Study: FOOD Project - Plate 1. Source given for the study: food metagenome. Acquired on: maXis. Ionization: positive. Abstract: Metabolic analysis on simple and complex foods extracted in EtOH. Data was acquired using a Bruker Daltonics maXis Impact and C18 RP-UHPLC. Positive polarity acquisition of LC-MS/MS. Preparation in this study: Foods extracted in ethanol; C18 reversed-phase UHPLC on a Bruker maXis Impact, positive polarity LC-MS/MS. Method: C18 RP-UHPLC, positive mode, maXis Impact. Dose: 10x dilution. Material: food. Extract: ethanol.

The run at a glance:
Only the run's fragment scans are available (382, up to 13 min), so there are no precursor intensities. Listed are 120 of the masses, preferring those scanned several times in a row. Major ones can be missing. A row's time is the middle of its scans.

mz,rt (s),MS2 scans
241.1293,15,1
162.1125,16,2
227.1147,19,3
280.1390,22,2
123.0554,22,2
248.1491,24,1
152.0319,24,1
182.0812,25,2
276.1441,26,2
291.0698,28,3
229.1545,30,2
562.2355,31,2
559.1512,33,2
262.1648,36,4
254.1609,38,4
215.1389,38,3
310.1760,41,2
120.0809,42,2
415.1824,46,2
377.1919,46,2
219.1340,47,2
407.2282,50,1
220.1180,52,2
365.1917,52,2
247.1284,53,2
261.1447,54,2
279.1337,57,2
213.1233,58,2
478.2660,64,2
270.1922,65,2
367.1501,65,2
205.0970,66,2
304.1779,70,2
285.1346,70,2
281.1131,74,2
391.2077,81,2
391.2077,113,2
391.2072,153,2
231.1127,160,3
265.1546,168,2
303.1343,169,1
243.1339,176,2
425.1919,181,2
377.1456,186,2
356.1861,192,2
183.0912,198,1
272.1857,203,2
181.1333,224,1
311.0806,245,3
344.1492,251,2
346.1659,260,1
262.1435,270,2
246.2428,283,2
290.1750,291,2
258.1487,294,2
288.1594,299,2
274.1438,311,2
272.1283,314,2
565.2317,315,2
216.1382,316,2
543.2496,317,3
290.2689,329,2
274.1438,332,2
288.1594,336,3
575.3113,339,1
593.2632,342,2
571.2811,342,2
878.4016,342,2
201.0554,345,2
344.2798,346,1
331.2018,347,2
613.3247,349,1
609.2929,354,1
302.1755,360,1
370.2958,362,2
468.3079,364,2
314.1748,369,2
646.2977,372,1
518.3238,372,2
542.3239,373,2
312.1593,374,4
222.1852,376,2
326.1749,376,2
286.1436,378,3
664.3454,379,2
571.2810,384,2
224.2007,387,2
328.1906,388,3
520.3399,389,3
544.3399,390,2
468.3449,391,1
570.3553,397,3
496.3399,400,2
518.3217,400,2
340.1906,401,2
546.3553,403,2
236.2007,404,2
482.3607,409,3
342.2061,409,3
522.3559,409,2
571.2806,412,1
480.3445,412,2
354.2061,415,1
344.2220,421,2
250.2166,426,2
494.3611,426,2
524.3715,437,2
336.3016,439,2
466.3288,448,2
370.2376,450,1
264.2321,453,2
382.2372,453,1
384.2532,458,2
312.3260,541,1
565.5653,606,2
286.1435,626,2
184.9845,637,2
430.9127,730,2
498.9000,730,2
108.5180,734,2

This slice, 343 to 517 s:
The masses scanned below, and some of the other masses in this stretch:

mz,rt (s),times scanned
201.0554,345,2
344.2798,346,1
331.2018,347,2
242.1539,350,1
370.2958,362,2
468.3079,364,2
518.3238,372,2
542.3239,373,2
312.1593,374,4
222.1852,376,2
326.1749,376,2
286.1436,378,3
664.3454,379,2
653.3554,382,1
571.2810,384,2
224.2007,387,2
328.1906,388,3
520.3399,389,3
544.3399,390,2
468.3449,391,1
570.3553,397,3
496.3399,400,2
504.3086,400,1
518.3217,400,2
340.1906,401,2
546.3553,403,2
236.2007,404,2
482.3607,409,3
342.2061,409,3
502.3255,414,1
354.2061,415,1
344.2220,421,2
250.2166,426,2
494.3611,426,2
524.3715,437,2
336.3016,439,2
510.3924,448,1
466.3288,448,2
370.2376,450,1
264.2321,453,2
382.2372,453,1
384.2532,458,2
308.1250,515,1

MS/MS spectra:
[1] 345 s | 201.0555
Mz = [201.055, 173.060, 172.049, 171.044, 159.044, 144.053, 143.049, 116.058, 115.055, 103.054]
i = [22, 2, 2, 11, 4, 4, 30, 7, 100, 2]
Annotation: Ion formula C12H9O3+; adduct and structure open. (p = 1.00).
Peaks: 115.055 C9H7+; 143.049 C10H7O+; 159.044 C10H7O2+; 171.044 C11H7O2+; 201.055 precursor

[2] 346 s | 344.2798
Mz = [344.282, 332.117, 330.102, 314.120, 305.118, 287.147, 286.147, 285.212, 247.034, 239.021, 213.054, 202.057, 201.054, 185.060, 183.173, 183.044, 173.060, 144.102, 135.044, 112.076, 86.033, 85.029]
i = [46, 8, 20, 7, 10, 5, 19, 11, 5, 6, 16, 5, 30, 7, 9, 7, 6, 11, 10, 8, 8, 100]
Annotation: Ion formula C19H38NO4+; adduct and structure open. (p = 0.99). Likely class: Fatty Acyls.
Peaks: 85.029 C4H5O2+; 112.076 C6H10NO+; 135.044 C8H7O2+; 144.102 C7H14NO2+; 344.282 precursor

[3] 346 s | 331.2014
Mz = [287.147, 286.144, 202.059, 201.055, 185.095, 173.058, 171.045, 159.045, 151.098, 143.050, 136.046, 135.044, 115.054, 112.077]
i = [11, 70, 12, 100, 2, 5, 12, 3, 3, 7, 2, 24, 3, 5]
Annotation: Likely formula C19H26N2O3 ([M+H]+, ion C19H27N2O3+). (p = 0.99).
Peaks: 112.077 C6H10NO+; 135.044 C8H7O2+; 143.050 C10H7O+; 171.045 C11H7O2+; 201.055 C12H9O3+; 286.144 C17H20NO3+

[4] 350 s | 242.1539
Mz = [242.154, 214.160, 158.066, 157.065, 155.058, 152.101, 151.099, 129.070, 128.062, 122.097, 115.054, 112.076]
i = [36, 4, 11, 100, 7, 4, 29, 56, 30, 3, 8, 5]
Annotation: Ion formula C16H20NO+; adduct and structure open. (p = 1.00).
Peaks: 112.076 C6H10NO+; 115.054 C9H7+; 128.062 C10H8+•; 129.070 C10H9+; 151.099 C9H13NO+•; 157.065 C11H9O+; 242.154 precursor

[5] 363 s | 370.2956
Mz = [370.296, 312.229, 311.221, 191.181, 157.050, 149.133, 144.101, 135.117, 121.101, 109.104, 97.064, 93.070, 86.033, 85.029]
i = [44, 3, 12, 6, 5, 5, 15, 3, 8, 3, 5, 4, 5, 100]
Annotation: acylcarnitine; CAR 14:1; C21H39NO4; [M+H]+.
Peaks: 85.029 C4H5O2+; 97.064 C6H9O+; 121.101 C9H13+; 149.133 C11H17+; 157.050 C7H9O4+; 370.296 precursor

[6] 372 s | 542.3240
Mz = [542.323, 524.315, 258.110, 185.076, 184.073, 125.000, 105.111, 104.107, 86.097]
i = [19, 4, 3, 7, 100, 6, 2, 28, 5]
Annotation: Lipid: LPC 20:5 (C28H48NO7P, [M+H]+).
Peaks: 86.097 C5H12N+; 104.107 C5H14NO+; 125.000 C2H6O4P+; 184.073 C5H15NO4P+; 542.323 precursor

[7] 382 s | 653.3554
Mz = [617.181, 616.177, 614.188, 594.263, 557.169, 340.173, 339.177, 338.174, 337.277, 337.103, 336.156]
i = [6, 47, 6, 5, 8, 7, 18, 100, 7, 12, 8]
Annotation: Ion formula probably C38H50N2NaO6+. (p = 0.51).
Peaks: 338.174 C19H25NNaO3+; 340.173 C15H27NNaO6+

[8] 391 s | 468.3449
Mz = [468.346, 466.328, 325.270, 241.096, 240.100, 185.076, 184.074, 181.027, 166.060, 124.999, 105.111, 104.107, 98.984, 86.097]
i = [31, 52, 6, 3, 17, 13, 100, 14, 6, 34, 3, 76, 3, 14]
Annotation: Tentatively the lipid LPC O-15:0 (C23H50NO6P, [M+H]+). (p = 0.61).
Peaks: 86.097 C5H12N+; 104.107 C5H14NO+; 124.999 C2H6O4P+; 181.027 C5H10O5P+; 184.074 C5H15NO4P+; 240.100 C8H19NO5P+; 468.346 precursor

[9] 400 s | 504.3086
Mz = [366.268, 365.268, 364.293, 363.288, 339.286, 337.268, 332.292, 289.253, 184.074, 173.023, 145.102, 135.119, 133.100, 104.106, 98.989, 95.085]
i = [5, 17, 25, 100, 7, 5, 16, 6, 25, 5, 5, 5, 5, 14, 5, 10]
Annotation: Ion formula C25H47NO7P+; adduct and structure open.

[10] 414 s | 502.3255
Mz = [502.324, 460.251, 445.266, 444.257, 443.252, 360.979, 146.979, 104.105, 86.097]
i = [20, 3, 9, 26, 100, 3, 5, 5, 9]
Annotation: Ion formula C24H50NNaO6P+; adduct and structure open.

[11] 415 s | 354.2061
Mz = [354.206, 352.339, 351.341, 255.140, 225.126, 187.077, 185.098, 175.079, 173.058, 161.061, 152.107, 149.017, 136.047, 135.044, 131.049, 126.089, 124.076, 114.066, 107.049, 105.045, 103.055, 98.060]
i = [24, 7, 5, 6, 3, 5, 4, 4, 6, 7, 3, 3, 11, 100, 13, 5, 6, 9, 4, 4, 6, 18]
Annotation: By mass alone: 131.049 C9H7O+, 124.076 C7H10NO+, 114.066 C4H8N3O+, 98.060 C5H8NO+.

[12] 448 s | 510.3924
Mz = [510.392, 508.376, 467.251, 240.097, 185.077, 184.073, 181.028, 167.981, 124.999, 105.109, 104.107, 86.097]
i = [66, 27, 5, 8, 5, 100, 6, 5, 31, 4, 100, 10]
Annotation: Probably LPC O-18:0, C26H56NO6P, as [M+H]+. (p = 0.76).
Peaks: 86.097 C5H12N+; 104.107 C5H14NO+; 124.999 C2H6O4P+; 184.073 C5H15NO4P+; 510.392 precursor

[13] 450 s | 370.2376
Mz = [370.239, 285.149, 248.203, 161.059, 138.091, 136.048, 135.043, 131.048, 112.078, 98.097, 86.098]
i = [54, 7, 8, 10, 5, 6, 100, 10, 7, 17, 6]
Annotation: Likely formula C23H31NO3 ([M+H]+, ion C23H32NO3+). A better scan would help confirm this. (p = 0.88).
Peaks: 98.097 C6H12N+; 135.043 C8H7O2+; 138.091 C8H12NO+; 161.059 C10H9O2+; 285.149 C18H21O3+; 370.239 precursor
Ranked candidates for C23H31NO3 [M+H]+: O=C(C=CCCCCCCC=Cc1ccc2c(c1)OCO2)N1CCCCC1, p=38%; something else, p=62%

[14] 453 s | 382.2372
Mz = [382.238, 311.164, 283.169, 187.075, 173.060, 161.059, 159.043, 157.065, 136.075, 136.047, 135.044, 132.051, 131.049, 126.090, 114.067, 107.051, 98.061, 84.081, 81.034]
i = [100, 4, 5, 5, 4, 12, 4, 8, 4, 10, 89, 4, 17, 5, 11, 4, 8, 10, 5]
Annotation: [M+H]+ of C24H31NO3; a weak lead is O=C(C=CC=CCCCCCCC=Cc1ccc2c(c1)OCO2)N1CCCC1 or something close to it. (p = 0.60).
Peaks: 81.034 C5H5O+; 84.081 C5H10N+; 98.061 C5H8NO+; 131.049 C9H7O+; 135.044 C8H7O2+; 136.075 C8H10NO+; 157.065 C11H9O+; 161.059 C10H9O2+; 173.060 C11H9O2+; 187.075 C12H11O2+; 283.169 C19H23O2+; 382.238 precursor

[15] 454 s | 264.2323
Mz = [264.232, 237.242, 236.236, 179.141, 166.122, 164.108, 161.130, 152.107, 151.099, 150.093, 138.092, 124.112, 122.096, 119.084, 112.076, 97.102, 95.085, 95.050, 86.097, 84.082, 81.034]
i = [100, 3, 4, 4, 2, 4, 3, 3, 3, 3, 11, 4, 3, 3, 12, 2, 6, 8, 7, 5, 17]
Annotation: Tentatively the lipid FA 12:2 amide of piperidine (C17H29NO, [M+H]+). (p = 0.74).
Peaks: 81.034 C5H5O+; 86.097 C5H12N+; 95.050 C6H7O+; 95.085 C7H11+; 112.076 C6H10NO+; 122.096 C8H12N+; 124.112 C8H14N+; 138.092 C8H12NO+; 151.099 C9H13NO+•; 152.107 C9H14NO+; 164.108 C10H14NO+; 166.122 C10H16NO+; 264.232 precursor

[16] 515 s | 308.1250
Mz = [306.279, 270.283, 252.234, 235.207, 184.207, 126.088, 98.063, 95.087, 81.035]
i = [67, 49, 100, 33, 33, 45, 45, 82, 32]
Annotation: Ion formula probably C17H19NNaO3+. This ion alone may not settle the call.

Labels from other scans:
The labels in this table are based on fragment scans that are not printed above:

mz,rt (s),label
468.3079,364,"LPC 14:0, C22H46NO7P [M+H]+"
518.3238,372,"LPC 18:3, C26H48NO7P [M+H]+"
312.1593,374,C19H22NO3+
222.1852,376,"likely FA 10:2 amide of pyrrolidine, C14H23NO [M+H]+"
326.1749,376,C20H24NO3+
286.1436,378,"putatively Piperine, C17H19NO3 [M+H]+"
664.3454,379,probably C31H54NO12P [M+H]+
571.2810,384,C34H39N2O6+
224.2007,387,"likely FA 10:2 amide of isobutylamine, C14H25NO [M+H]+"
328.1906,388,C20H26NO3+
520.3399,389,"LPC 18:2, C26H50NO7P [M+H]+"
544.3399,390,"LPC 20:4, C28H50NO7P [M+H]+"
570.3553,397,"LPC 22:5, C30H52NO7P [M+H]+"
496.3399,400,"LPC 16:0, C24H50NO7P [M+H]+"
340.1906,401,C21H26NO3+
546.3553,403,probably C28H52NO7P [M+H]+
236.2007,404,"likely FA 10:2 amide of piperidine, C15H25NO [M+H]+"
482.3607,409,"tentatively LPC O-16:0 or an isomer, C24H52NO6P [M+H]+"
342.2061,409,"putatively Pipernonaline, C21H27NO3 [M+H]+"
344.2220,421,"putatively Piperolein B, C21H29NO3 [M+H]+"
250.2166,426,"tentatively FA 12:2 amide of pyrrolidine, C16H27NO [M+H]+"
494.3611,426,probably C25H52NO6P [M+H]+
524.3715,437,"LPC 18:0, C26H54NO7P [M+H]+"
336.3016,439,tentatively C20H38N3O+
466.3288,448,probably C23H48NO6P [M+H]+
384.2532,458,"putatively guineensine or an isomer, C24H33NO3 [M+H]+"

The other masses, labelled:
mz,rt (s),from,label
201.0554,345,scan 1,C12H9O3+
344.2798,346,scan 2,C19H38NO4+
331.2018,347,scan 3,probably C19H26N2O3 [M+H]+
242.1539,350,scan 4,C16H20NO+
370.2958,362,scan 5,"CAR 14:1, C21H39NO4 [M+H]+"
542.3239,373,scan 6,"LPC 20:5, C28H48NO7P [M+H]+"
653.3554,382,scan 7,tentatively C38H50N2NaO6+
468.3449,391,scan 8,"tentatively LPC O-15:0, C23H50NO6P [M+H]+"
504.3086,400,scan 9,probably C25H47NO7P+
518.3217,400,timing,probably [M+Na]+ of the molecule that gives 496.3399 (LPC 16:0)
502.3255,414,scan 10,probably C24H50NNaO6P+
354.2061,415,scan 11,unknown
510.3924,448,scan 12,"likely LPC O-18:0, C26H56NO6P [M+H]+"
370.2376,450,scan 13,probably C23H31NO3 [M+H]+
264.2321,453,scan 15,"tentatively FA 12:2 amide of piperidine, C17H29NO [M+H]+"
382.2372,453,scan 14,"tentatively O=C(C=CC=CCCCCCCC=Cc1ccc2c(c1)OCO2)N1CCCC1 or an isomer, C24H31NO3 [M+H]+"
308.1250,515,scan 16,tentatively C17H19NNaO3+

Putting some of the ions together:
- At 400 s, 2 masses probably come from one molecule, LPC 16:0 (C24H50NO7P): 496.3399 [M+H]+ and 518.3217 [M+Na]+.